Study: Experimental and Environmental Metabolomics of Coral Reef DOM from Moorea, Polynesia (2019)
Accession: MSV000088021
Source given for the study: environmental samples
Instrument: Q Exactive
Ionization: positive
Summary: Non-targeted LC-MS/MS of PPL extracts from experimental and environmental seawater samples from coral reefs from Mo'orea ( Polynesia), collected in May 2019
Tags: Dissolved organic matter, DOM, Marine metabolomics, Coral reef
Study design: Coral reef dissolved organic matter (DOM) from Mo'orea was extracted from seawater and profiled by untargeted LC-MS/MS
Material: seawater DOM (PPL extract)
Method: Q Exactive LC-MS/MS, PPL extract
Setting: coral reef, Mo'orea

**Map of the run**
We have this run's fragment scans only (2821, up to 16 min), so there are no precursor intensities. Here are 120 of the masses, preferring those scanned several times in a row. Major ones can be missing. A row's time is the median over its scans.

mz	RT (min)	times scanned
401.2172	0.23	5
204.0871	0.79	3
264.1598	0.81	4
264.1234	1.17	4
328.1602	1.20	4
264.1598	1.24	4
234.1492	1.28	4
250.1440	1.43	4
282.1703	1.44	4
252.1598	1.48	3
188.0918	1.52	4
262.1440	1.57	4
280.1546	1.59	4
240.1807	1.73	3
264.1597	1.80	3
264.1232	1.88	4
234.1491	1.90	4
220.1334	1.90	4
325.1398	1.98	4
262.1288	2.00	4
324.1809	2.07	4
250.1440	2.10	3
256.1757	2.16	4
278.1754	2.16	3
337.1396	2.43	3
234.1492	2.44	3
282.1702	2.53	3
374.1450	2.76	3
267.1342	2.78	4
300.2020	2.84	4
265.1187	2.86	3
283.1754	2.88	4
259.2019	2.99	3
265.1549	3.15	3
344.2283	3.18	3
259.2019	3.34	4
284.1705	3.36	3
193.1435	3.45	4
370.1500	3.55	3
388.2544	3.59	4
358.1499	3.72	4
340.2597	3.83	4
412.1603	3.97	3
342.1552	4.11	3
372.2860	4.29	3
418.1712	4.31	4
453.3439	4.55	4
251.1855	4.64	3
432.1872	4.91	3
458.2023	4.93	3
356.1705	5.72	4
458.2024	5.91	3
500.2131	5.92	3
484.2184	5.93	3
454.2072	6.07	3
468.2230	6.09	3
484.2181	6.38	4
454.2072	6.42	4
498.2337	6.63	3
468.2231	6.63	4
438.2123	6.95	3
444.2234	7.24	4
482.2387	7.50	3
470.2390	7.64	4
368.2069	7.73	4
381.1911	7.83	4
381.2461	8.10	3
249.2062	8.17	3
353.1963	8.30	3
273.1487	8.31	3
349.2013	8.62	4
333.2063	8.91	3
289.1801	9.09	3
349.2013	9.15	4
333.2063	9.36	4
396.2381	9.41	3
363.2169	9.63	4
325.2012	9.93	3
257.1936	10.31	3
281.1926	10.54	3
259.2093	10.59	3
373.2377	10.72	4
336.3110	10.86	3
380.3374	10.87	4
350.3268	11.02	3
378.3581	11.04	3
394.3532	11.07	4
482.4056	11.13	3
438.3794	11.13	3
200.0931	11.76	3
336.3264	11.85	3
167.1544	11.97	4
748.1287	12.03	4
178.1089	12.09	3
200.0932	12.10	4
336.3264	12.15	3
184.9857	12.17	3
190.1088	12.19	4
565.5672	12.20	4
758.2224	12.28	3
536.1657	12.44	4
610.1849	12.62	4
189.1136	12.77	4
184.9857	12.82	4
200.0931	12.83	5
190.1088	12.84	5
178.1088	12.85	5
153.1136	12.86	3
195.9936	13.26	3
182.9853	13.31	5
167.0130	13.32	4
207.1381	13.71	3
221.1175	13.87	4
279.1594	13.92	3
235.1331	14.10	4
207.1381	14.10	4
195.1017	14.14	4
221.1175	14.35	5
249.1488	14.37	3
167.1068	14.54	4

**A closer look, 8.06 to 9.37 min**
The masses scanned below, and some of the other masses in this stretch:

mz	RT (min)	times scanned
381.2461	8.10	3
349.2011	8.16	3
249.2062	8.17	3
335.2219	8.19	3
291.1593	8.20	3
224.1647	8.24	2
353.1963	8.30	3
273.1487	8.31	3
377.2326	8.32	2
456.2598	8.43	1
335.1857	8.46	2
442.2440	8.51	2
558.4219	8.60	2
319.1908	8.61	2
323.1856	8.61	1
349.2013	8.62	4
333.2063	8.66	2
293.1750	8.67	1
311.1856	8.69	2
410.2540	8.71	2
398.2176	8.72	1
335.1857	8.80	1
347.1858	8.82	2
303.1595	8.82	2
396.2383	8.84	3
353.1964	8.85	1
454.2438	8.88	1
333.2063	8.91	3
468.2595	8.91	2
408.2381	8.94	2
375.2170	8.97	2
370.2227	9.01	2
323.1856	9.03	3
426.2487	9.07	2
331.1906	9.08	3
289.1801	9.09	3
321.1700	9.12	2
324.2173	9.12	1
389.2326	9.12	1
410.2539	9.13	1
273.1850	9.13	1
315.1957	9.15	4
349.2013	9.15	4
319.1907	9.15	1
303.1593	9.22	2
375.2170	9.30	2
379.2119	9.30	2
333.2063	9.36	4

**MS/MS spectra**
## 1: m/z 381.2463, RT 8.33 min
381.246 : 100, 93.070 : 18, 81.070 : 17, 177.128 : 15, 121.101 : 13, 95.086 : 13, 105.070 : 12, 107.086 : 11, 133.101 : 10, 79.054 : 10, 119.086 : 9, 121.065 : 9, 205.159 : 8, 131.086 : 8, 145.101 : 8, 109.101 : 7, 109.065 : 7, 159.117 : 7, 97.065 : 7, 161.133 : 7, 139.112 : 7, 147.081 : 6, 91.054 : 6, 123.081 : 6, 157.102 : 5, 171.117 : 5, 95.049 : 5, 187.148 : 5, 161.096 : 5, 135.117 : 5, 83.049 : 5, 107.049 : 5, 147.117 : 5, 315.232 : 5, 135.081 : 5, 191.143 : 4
Ranked ion formulas (unconfirmed): C22H37O3S+ 0.52. Assuming C22H37O3S+: assigned ions: 315.232 C21H31O2+, 205.159 C14H21O+, 191.143 C13H19O+, 187.148 C14H19+, 177.128 C12H17O+, 171.117 C13H15+, 161.133 C12H17+, 161.096 C11H13O+, 159.117 C12H15+, 157.102 C12H13+, 147.117 C11H15+, 147.081 C10H11O+, 145.101 C11H13+, 139.112 C9H15O+, 135.117 C10H15+, 135.081 C9H11O+, 133.101 C10H13+, 131.086 C10H11+, 123.081 C8H11O+, 121.101 C9H13+, 121.065 C8H9O+, 119.086 C9H11+, 109.101 C8H13+, 109.065 C7H9O+, 107.086 C8H11+, 107.049 C7H7O+, 105.070 C8H9+, 97.065 C6H9O+, 95.086 C7H11+, 95.049 C6H7O+, 93.070 C7H9+, 91.054 C7H7+, 83.049 C5H7O+, 81.070 C6H9+, 79.054 C6H7+.

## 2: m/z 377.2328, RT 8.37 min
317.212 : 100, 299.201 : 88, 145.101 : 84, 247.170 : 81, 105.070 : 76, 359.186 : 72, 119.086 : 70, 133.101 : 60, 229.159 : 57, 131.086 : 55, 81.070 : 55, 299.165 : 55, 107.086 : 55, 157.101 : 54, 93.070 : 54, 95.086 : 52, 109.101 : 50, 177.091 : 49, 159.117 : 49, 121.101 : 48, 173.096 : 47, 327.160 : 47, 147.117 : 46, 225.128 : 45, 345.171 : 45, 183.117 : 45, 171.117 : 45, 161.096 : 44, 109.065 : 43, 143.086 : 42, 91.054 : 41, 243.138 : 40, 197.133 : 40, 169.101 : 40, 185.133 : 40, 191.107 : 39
C22H33O5+; most likely C22H32O5 as [M+H]+. No structure assigned.
Fragment ions: 81.070: C6H9+; 91.054: C7H7+; 93.070: C7H9+; 95.086: C7H11+; 105.070: C8H9+; 107.086: C8H11+; 109.065: C7H9O+; 109.101: C8H13+; 119.086: C9H11+; 121.101: C9H13+; 131.086: C10H11+; 133.101: C10H13+; 143.086: C11H11+; 145.101: C11H13+; 147.117: C11H15+; 157.101: C12H13+; 159.117: C12H15+; 161.096: C11H13O+; 169.101: C13H13+; 171.117: C13H15+; 173.096: C12H13O+; 177.091: C11H13O2+; 183.117: C14H15+; 185.133: C14H17+; 191.107: C12H15O2+; 197.133: C15H17+; 229.159: C16H21O+; 243.138: C16H19O2+; 247.170: C16H23O2+; 299.165: C19H23O3+; 299.201: C20H27O2+; 317.212: C20H29O3+

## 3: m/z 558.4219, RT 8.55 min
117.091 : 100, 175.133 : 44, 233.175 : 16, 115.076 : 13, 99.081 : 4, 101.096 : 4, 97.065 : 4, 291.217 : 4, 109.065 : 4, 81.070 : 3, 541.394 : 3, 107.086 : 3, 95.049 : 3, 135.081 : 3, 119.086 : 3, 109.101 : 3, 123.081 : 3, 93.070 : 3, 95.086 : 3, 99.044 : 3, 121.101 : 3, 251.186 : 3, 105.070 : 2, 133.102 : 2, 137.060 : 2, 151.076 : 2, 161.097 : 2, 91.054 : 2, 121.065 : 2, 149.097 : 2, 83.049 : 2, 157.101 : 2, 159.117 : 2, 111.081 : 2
[M+NH4]+ of C27H56O10; best candidate, uncertain: PPG (9), CC(O)COC(C)COC(C)COC(C)COC(C)COC(C)COC(C)COC(C)COC(C)CO. Class: Organooxygen compounds.
Ranked candidates for C27H56O10 [M+NH4]+: PPG (9), CC(O)COC(C)COC(C)COC(C)COC(C)COC(C)COC(C)COC(C)COC(C)CO: 0.64; other: 0.36
Fragment ions: 99.081: C6H11O+; 115.076: C6H11O2+; 117.091: C6H13O2+; 175.133: C9H19O3+; 233.175: C12H25O4+

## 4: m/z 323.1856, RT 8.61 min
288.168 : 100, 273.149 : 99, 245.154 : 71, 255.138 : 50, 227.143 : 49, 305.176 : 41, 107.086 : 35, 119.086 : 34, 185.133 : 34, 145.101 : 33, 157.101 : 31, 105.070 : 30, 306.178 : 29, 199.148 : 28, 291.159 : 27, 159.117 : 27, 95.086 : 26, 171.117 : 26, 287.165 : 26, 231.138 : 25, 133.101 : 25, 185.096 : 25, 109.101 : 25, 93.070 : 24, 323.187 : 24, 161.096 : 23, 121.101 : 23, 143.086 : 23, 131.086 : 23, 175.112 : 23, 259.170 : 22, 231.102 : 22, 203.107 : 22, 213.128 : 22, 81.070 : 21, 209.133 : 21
C18H27O5+; most likely C18H26O5 as [M+H]+. No structure assigned.
Fragment ions: 81.070: C6H9+; 93.070: C7H9+; 95.086: C7H11+; 105.070: C8H9+; 107.086: C8H11+; 109.101: C8H13+; 119.086: C9H11+; 121.101: C9H13+; 131.086: C10H11+; 133.101: C10H13+; 143.086: C11H11+; 145.101: C11H13+; 157.101: C12H13+; 159.117: C12H15+; 161.096: C11H13O+; 171.117: C13H15+; 175.112: C12H15O+; 185.133: C14H17+; 199.148: C15H19+; 203.107: C13H15O2+; 209.133: C16H17+; 213.128: C15H17O+; 227.143: C16H19O+; 231.138: C15H19O2+; 245.154: C16H21O2+; 255.138: C17H19O2+; 259.170: C17H23O2+; 273.149: C17H21O3+; 287.165: C18H23O3+; 291.159: C17H23O4+; 305.176: C18H25O4+; 323.187: C18H27O5+ precursor

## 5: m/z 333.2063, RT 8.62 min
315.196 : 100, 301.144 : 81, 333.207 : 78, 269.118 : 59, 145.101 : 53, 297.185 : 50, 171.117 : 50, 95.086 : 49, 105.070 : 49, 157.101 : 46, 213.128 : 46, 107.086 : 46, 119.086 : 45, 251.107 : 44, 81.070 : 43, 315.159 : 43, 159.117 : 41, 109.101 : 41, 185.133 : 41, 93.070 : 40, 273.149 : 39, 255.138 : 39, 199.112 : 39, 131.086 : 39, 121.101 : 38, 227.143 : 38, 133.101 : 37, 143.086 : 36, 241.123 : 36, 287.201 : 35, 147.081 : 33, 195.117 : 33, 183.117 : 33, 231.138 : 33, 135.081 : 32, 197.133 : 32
C20H29O4+; most likely C20H28O4 as [M+H]+. No structure assigned.
Fragment ions: 81.070: C6H9+; 93.070: C7H9+; 95.086: C7H11+; 105.070: C8H9+; 107.086: C8H11+; 109.101: C8H13+; 119.086: C9H11+; 121.101: C9H13+; 131.086: C10H11+; 133.101: C10H13+; 135.081: C9H11O+; 143.086: C11H11+; 145.101: C11H13+; 147.081: C10H11O+; 157.101: C12H13+; 159.117: C12H15+; 171.117: C13H15+; 183.117: C14H15+; 185.133: C14H17+; 197.133: C15H17+; 199.112: C14H15O+; 213.128: C15H17O+; 227.143: C16H19O+; 231.138: C15H19O2+; 255.138: C17H19O2+; 273.149: C17H21O3+; 287.201: C19H27O2+; 297.185: C20H25O2+; 315.196: C20H27O3+; 333.207: C20H29O4+ precursor

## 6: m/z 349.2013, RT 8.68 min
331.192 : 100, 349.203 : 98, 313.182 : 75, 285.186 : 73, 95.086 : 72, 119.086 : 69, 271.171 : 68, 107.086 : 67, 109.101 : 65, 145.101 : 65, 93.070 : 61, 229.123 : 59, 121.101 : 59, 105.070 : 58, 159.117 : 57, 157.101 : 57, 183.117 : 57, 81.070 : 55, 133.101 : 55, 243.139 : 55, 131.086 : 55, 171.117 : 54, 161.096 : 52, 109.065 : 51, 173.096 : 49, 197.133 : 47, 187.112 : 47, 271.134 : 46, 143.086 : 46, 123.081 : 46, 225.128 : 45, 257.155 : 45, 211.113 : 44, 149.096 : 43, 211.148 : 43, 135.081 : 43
C20H29O5+; most likely C20H28O5 as [M+H]+. No structure assigned.
Fragment ions: 81.070: C6H9+; 93.070: C7H9+; 95.086: C7H11+; 105.070: C8H9+; 107.086: C8H11+; 109.065: C7H9O+; 109.101: C8H13+; 119.086: C9H11+; 121.101: C9H13+; 123.081: C8H11O+; 131.086: C10H11+; 133.101: C10H13+; 135.081: C9H11O+; 143.086: C11H11+; 145.101: C11H13+; 149.096: C10H13O+; 157.101: C12H13+; 159.117: C12H15+; 161.096: C11H13O+; 171.117: C13H15+; 173.096: C12H13O+; 183.117: C14H15+; 187.112: C13H15O+; 197.133: C15H17+; 211.148: C16H19+; 229.123: C15H17O2+; 243.139: C16H19O2+; 257.155: C17H21O2+; 285.186: C19H25O2+; 331.192: C20H27O4+; 349.203: C20H29O5+ precursor

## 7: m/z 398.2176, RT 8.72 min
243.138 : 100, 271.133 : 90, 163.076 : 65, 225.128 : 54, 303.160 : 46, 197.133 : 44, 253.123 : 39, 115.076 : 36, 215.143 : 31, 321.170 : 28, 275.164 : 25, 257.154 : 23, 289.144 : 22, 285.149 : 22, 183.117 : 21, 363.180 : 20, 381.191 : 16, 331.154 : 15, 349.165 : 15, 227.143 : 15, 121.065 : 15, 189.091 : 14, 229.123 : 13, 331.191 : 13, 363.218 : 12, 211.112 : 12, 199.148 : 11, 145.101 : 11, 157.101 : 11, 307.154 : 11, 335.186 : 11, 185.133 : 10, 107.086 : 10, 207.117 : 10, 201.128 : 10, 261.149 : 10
Probably not a sample metabolite as such: calcium adduct ion, CaC16H38O8+.

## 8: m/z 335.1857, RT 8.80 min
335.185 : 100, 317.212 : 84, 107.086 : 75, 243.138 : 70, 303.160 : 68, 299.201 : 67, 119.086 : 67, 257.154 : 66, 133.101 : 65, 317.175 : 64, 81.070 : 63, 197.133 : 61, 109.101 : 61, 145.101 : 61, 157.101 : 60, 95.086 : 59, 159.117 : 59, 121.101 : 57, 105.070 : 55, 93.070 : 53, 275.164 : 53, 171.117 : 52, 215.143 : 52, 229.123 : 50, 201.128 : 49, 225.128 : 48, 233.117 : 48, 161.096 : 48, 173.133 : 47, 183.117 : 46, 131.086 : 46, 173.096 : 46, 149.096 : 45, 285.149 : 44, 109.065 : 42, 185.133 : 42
Composition C19H27O5+; not identified further.
Fragment ions: 81.070: C6H9+; 93.070: C7H9+; 95.086: C7H11+; 105.070: C8H9+; 107.086: C8H11+; 109.065: C7H9O+; 109.101: C8H13+; 119.086: C9H11+; 121.101: C9H13+; 131.086: C10H11+; 133.101: C10H13+; 145.101: C11H13+; 149.096: C10H13O+; 157.101: C12H13+; 159.117: C12H15+; 161.096: C11H13O+; 171.117: C13H15+; 173.096: C12H13O+; 173.133: C13H17+; 183.117: C14H15+; 185.133: C14H17+; 197.133: C15H17+; 201.128: C14H17O+; 215.143: C15H19O+; 225.128: C16H17O+; 229.123: C15H17O2+; 233.117: C14H17O3+; 243.138: C16H19O2+; 257.154: C17H21O2+; 275.164: C17H23O3+; 285.149: C18H21O3+; 303.160: C18H23O4+; 317.175: C19H25O4+; 335.185: C19H27O5+ precursor

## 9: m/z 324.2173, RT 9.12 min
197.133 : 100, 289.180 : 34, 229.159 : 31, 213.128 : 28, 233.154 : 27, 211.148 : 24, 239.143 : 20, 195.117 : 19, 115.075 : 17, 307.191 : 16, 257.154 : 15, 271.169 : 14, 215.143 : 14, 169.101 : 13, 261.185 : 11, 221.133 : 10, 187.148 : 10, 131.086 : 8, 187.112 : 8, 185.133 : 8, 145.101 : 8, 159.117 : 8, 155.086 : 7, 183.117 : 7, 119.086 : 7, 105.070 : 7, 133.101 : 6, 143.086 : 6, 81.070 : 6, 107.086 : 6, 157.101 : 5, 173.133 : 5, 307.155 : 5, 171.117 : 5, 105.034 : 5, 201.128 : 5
Composition C18H30NO4+; not identified further.
Fragment ions: 81.070: C6H9+; 105.034: C7H5O+; 105.070: C8H9+; 107.086: C8H11+; 115.075: C6H11O2+; 119.086: C9H11+; 131.086: C10H11+; 133.101: C10H13+; 143.086: C11H11+; 145.101: C11H13+; 155.086: C12H11+; 157.101: C12H13+; 159.117: C12H15+; 169.101: C13H13+; 171.117: C13H15+; 173.133: C13H17+; 187.148: C14H19+; 195.117: C15H15+; 197.133: C15H17+; 211.148: C16H19+; 213.128: C15H17O+; 215.143: C15H19O+; 221.133: C17H17+; 229.159: C16H21O+; 233.154: C15H21O2+; 239.143: C17H19O+; 257.154: C17H21O2+; 261.185: C17H25O2+; 271.169: C18H23O2+; 289.180: C18H25O3+; 307.191: C18H27O4+

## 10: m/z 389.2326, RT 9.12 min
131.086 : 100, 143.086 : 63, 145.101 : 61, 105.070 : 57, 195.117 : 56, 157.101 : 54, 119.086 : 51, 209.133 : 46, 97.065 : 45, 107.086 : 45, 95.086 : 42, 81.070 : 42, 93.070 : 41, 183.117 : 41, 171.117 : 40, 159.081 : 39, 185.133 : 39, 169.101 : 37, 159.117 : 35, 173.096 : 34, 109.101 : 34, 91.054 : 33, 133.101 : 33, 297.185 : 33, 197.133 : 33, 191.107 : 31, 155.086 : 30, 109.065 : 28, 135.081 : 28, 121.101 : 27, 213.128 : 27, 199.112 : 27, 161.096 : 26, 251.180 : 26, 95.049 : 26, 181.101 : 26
Composition C23H33O5+; not identified further.
Fragment ions: 81.070: C6H9+; 91.054: C7H7+; 93.070: C7H9+; 95.049: C6H7O+; 95.086: C7H11+; 97.065: C6H9O+; 105.070: C8H9+; 107.086: C8H11+; 109.065: C7H9O+; 109.101: C8H13+; 119.086: C9H11+; 121.101: C9H13+; 131.086: C10H11+; 133.101: C10H13+; 135.081: C9H11O+; 143.086: C11H11+; 145.101: C11H13+; 155.086: C12H11+; 157.101: C12H13+; 159.081: C11H11O+; 159.117: C12H15+; 161.096: C11H13O+; 169.101: C13H13+; 171.117: C13H15+; 173.096: C12H13O+; 181.101: C14H13+; 183.117: C14H15+; 185.133: C14H17+; 191.107: C12H15O2+; 195.117: C15H15+; 197.133: C15H17+; 199.112: C14H15O+; 209.133: C16H17+; 213.128: C15H17O+; 251.180: C19H23+; 297.185: C20H25O2+

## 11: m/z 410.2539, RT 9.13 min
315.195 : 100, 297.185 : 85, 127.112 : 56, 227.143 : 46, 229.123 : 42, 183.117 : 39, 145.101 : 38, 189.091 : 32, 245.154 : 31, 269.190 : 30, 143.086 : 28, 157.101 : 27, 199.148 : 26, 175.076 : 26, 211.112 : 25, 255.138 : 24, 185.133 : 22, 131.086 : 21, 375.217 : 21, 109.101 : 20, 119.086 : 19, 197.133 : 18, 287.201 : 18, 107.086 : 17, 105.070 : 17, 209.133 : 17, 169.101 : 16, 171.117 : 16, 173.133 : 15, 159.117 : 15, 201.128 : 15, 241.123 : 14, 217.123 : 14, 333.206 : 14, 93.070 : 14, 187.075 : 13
C22H36NO6+; most likely C22H32O6 as [M+NH4]+. No structure assigned.
Fragment ions: 93.070: C7H9+; 105.070: C8H9+; 107.086: C8H11+; 109.101: C8H13+; 119.086: C9H11+; 127.112: C8H15O+; 131.086: C10H11+; 143.086: C11H11+; 145.101: C11H13+; 157.101: C12H13+; 159.117: C12H15+; 169.101: C13H13+; 171.117: C13H15+; 173.133: C13H17+; 175.076: C11H11O2+; 183.117: C14H15+; 185.133: C14H17+; 187.075: C12H11O2+; 189.091: C12H13O2+; 197.133: C15H17+; 199.148: C15H19+; 201.128: C14H17O+; 209.133: C16H17+; 211.112: C15H15O+; 217.123: C14H17O2+; 245.154: C16H21O2+; 269.190: C19H25O+; 287.201: C19H27O2+; 297.185: C20H25O2+; 315.195: C20H27O3+; 333.206: C20H29O4+; 375.217: C22H31O5+

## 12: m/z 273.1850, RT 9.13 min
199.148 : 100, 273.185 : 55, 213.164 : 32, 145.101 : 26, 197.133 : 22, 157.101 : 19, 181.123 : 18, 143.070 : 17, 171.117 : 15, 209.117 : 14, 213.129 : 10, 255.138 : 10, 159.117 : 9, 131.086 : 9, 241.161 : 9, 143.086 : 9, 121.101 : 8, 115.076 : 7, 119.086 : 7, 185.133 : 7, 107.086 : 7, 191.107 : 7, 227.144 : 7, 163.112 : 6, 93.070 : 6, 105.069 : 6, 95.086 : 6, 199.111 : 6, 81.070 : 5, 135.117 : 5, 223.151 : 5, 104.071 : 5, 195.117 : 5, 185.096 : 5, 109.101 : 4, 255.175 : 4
Composition C18H25O2+; not identified further.
Fragment ions: 81.070: C6H9+; 93.070: C7H9+; 95.086: C7H11+; 105.069: C8H9+; 107.086: C8H11+; 109.101: C8H13+; 115.076: C6H11O2+; 119.086: C9H11+; 121.101: C9H13+; 131.086: C10H11+; 135.117: C10H15+; 143.086: C11H11+; 145.101: C11H13+; 157.101: C12H13+; 159.117: C12H15+; 163.112: C11H15O+; 171.117: C13H15+; 181.123: C11H17O2+; 185.096: C13H13O+; 185.133: C14H17+; 191.107: C12H15O2+; 195.117: C15H15+; 197.133: C15H17+; 199.111: C14H15O+; 199.148: C15H19+; 213.164: C16H21+; 255.175: C18H23O+; 273.185: C18H25O2+ precursor

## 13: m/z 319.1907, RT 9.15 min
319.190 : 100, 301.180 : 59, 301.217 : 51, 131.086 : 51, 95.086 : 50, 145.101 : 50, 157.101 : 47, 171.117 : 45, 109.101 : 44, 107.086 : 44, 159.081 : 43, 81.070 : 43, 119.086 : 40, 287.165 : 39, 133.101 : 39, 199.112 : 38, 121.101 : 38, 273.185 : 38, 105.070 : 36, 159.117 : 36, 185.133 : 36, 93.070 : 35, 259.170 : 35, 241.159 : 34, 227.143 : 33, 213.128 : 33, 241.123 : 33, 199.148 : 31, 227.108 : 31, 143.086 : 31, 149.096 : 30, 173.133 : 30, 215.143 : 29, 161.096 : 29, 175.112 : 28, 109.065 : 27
Composition C19H27O4+; not identified further.
Fragment ions: 81.070: C6H9+; 93.070: C7H9+; 95.086: C7H11+; 105.070: C8H9+; 107.086: C8H11+; 109.065: C7H9O+; 109.101: C8H13+; 119.086: C9H11+; 121.101: C9H13+; 131.086: C10H11+; 133.101: C10H13+; 143.086: C11H11+; 145.101: C11H13+; 149.096: C10H13O+; 157.101: C12H13+; 159.081: C11H11O+; 159.117: C12H15+; 161.096: C11H13O+; 171.117: C13H15+; 173.133: C13H17+; 175.112: C12H15O+; 185.133: C14H17+; 199.112: C14H15O+; 199.148: C15H19+; 213.128: C15H17O+; 215.143: C15H19O+; 227.143: C16H19O+; 241.123: C16H17O2+; 241.159: C17H21O+; 259.170: C17H23O2+; 273.185: C18H25O2+; 287.165: C18H23O3+; 301.180: C19H25O3+; 319.190: C19H27O4+ precursor

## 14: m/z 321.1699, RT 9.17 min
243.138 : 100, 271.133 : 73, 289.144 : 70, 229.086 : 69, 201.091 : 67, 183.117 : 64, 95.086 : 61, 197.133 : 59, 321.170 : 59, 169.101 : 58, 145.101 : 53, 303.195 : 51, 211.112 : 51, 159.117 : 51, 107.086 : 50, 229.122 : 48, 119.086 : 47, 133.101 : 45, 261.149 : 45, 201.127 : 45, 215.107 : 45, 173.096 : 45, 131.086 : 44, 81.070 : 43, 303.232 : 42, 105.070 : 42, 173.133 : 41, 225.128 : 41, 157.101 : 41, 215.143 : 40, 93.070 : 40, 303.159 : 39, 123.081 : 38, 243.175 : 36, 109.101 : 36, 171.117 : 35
Composition C18H25O5+; not identified further.
Ranked candidates: COC1OC(=O)CC2C3(C)CCCC(C)(C(C)=O)C3C(O)C3OC132 as [M+H-H2O]+: 0.13; COC12CCC3(CO1)C1CCCC(=O)C1CC1OC(=O)C2(C)C13 as [M+H]+ (in silico): 0.05; other: 0.82
Fragment ions: 81.070: C6H9+; 93.070: C7H9+; 95.086: C7H11+; 105.070: C8H9+; 107.086: C8H11+; 109.101: C8H13+; 119.086: C9H11+; 123.081: C8H11O+; 131.086: C10H11+; 133.101: C10H13+; 145.101: C11H13+; 157.101: C12H13+; 159.117: C12H15+; 169.101: C13H13+; 171.117: C13H15+; 173.096: C12H13O+; 173.133: C13H17+; 183.117: C14H15+; 197.133: C15H17+; 201.091: C13H13O2+; 201.127: C14H17O+; 211.112: C15H15O+; 215.107: C14H15O2+; 215.143: C15H19O+; 225.128: C16H17O+; 229.122: C15H17O2+; 243.138: C16H19O2+; 243.175: C17H23O+; 261.149: C16H21O3+; 271.133: C17H19O3+; 289.144: C17H21O4+; 303.159: C18H23O4+; 321.170: C18H25O5+ precursor

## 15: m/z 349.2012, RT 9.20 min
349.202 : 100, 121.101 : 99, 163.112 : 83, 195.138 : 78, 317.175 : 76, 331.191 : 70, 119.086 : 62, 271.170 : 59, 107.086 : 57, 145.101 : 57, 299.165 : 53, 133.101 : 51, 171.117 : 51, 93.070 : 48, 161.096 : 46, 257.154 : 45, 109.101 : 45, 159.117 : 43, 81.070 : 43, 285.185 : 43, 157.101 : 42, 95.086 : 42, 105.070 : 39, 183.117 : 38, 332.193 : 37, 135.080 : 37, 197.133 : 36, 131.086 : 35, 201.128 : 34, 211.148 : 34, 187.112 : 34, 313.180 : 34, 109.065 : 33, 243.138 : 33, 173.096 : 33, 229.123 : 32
Composition C20H29O5+; not identified further.
Fragment ions: 81.070: C6H9+; 93.070: C7H9+; 95.086: C7H11+; 105.070: C8H9+; 107.086: C8H11+; 109.065: C7H9O+; 109.101: C8H13+; 119.086: C9H11+; 121.101: C9H13+; 131.086: C10H11+; 133.101: C10H13+; 135.080: C9H11O+; 145.101: C11H13+; 157.101: C12H13+; 159.117: C12H15+; 161.096: C11H13O+; 163.112: C11H15O+; 171.117: C13H15+; 173.096: C12H13O+; 183.117: C14H15+; 187.112: C13H15O+; 195.138: C12H19O2+; 197.133: C15H17+; 201.128: C14H17O+; 211.148: C16H19+; 229.123: C15H17O2+; 243.138: C16H19O2+; 257.154: C17H21O2+; 271.170: C18H23O2+; 285.185: C19H25O2+; 299.165: C19H23O3+; 313.180: C20H25O3+; 317.175: C19H25O4+; 331.191: C20H27O4+; 349.202: C20H29O5+ precursor

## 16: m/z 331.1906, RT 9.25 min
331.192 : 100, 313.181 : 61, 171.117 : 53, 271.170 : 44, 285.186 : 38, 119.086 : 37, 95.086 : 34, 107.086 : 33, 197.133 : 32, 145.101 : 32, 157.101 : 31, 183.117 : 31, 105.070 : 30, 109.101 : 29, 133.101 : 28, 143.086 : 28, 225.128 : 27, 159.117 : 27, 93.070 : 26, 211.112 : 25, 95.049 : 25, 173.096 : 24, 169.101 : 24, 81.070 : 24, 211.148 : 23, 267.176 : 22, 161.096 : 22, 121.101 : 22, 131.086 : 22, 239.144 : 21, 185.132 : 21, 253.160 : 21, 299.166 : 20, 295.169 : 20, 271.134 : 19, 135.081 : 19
Composition C20H27O4+; not identified further.
Fragment ions: 81.070: C6H9+; 93.070: C7H9+; 95.049: C6H7O+; 95.086: C7H11+; 105.070: C8H9+; 107.086: C8H11+; 109.101: C8H13+; 119.086: C9H11+; 121.101: C9H13+; 131.086: C10H11+; 133.101: C10H13+; 135.081: C9H11O+; 143.086: C11H11+; 145.101: C11H13+; 157.101: C12H13+; 159.117: C12H15+; 161.096: C11H13O+; 169.101: C13H13+; 171.117: C13H15+; 173.096: C12H13O+; 183.117: C14H15+; 185.132: C14H17+; 197.133: C15H17+; 211.112: C15H15O+; 211.148: C16H19+; 225.128: C16H17O+; 239.144: C17H19O+; 253.160: C18H21O+; 267.176: C19H23O+; 271.170: C18H23O2+; 285.186: C19H25O2+; 295.169: C20H23O2+; 299.166: C19H23O3+; 313.181: C20H25O3+; 331.192: C20H27O4+ precursor

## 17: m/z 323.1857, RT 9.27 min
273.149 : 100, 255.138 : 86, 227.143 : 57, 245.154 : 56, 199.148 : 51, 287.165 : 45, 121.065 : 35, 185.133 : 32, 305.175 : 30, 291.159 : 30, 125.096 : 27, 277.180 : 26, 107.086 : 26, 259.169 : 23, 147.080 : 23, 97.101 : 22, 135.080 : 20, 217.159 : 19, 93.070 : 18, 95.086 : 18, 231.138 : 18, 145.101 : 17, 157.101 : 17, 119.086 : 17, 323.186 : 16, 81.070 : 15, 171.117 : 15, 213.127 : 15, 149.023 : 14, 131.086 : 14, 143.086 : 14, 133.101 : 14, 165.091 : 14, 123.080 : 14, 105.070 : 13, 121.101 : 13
C18H27O5+; most likely C18H26O5 as [M+H]+. No structure assigned.
Fragment ions: 81.070: C6H9+; 93.070: C7H9+; 95.086: C7H11+; 97.101: C7H13+; 105.070: C8H9+; 107.086: C8H11+; 119.086: C9H11+; 121.065: C8H9O+; 121.101: C9H13+; 123.080: C8H11O+; 125.096: C8H13O+; 131.086: C10H11+; 133.101: C10H13+; 135.080: C9H11O+; 143.086: C11H11+; 145.101: C11H13+; 147.080: C10H11O+; 149.023: C8H5O3+; 157.101: C12H13+; 165.091: C10H13O2+; 171.117: C13H15+; 185.133: C14H17+; 199.148: C15H19+; 213.127: C15H17O+; 217.159: C15H21O+; 227.143: C16H19O+; 231.138: C15H19O2+; 245.154: C16H21O2+; 255.138: C17H19O2+; 259.169: C17H23O2+; 273.149: C17H21O3+; 277.180: C17H25O3+; 287.165: C18H23O3+; 291.159: C17H23O4+; 305.175: C18H25O4+; 323.186: C18H27O5+ precursor

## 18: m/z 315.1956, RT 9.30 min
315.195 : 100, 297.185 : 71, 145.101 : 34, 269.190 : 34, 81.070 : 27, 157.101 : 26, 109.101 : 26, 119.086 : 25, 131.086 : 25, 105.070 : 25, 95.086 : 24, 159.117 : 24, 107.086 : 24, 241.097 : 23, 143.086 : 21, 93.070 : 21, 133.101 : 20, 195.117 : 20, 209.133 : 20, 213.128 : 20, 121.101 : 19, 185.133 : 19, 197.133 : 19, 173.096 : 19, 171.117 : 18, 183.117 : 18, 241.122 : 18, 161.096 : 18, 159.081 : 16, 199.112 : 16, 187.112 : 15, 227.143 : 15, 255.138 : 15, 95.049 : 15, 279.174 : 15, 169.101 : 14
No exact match. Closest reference: 7-hydroxy-1,4a-dimethyl-9-oxo-7-propan-2-yl-2,3,4,4b,5,6,10,10a-octahydrophenanthrene-1-carboxylic acid, CC(C)C1(O)C=C2C(=O)CC3C(C)(C(=O)O)CCCC3(C)C2CC1 ([M+H-H2O]+ 317.2111), shifted by -2.0157 (-H2). That gives C20H27O3+. The scaffold is a hypothesis.
Fragment ions: 81.070: C6H9+; 93.070: C7H9+; 95.086: C7H11+; 105.070: C8H9+; 107.086: C8H11+; 109.101: C8H13+; 119.086: C9H11+; 121.101: C9H13+; 131.086: C10H11+; 133.101: C10H13+; 143.086: C11H11+; 145.101: C11H13+; 157.101: C12H13+; 159.081: C11H11O+; 159.117: C12H15+; 161.096: C11H13O+; 169.101: C13H13+; 171.117: C13H15+; 173.096: C12H13O+; 183.117: C14H15+; 185.133: C14H17+; 187.112: C13H15O+; 195.117: C15H15+; 197.133: C15H17+; 199.112: C14H15O+; 209.133: C16H17+; 213.128: C15H17O+; 269.190: C19H25O+; 297.185: C20H25O2+; 315.195: C20H27O3+ precursor

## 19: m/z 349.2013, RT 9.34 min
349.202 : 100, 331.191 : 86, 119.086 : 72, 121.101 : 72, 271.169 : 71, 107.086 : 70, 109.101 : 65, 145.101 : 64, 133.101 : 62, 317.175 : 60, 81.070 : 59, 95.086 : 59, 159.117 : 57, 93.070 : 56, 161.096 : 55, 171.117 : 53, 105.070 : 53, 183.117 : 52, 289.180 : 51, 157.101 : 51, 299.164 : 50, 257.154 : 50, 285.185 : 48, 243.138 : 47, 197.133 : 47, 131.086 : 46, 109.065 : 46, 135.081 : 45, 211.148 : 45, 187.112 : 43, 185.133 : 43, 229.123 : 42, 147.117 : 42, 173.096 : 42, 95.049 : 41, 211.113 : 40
C20H29O5+; most likely C20H28O5 as [M+H]+. No structure assigned.
Fragment ions: 81.070: C6H9+; 93.070: C7H9+; 95.049: C6H7O+; 95.086: C7H11+; 105.070: C8H9+; 107.086: C8H11+; 109.065: C7H9O+; 109.101: C8H13+; 119.086: C9H11+; 121.101: C9H13+; 131.086: C10H11+; 133.101: C10H13+; 135.081: C9H11O+; 145.101: C11H13+; 147.117: C11H15+; 157.101: C12H13+; 159.117: C12H15+; 161.096: C11H13O+; 171.117: C13H15+; 173.096: C12H13O+; 183.117: C14H15+; 185.133: C14H17+; 187.112: C13H15O+; 197.133: C15H17+; 211.148: C16H19+; 229.123: C15H17O2+; 243.138: C16H19O2+; 257.154: C17H21O2+; 271.169: C18H23O2+; 285.185: C19H25O2+; 289.180: C18H25O3+; 299.164: C19H23O3+; 317.175: C19H25O4+; 331.191: C20H27O4+; 349.202: C20H29O5+ precursor

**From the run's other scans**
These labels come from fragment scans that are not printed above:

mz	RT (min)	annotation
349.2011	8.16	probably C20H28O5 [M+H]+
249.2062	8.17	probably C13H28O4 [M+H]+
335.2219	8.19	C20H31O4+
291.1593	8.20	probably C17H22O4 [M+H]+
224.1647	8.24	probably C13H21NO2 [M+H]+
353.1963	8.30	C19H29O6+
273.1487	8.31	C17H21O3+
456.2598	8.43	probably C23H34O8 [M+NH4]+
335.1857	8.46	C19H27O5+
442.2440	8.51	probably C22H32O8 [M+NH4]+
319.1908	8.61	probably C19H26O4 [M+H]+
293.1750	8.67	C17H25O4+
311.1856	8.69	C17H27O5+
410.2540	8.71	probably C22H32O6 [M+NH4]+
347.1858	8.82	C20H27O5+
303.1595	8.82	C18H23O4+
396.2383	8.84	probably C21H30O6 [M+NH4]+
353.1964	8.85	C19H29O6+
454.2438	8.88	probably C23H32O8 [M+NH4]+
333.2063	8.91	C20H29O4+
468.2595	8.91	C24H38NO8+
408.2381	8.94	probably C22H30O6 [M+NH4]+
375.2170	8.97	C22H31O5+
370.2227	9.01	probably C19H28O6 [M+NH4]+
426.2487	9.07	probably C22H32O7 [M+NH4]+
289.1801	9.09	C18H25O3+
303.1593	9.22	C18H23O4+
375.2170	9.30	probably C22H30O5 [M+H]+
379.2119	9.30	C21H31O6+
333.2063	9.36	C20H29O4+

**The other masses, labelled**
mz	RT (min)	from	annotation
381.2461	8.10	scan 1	unassigned
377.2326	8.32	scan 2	probably C22H32O5 [M+H]+
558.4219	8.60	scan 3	tentatively PPG (9), C27H56O10 [M+NH4]+, usually a lab contaminant
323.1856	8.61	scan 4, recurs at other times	probably C18H26O5 [M+H]+ (perhaps background, or a peak's tail)
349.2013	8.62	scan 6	probably C20H28O5 [M+H]+
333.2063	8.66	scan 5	probably C20H28O4 [M+H]+
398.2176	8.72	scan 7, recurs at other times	probably a calcium adduct ion (perhaps background, or a peak's tail)
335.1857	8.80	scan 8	C19H27O5+
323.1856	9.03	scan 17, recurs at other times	probably C18H26O5 [M+H]+ (perhaps background, or a peak's tail)
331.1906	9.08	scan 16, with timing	probably [M+H-H2O]+ of the molecule that gives 349.2013 (C20H28O5)
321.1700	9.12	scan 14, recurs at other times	C18H25O5+ (perhaps background, or a peak's tail)
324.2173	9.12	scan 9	C18H30NO4+
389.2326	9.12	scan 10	C23H33O5+
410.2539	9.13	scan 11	probably C22H32O6 [M+NH4]+
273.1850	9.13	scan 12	C18H25O2+
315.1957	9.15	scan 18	C20H27O3+
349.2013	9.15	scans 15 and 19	probably C20H28O5 [M+H]+
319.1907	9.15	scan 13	C19H27O4+

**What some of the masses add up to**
- At 9.15 min, 2 masses probably come from one molecule, C20H28O5: 349.2013 [M+H]+ and 331.1906 [M+H-H2O]+.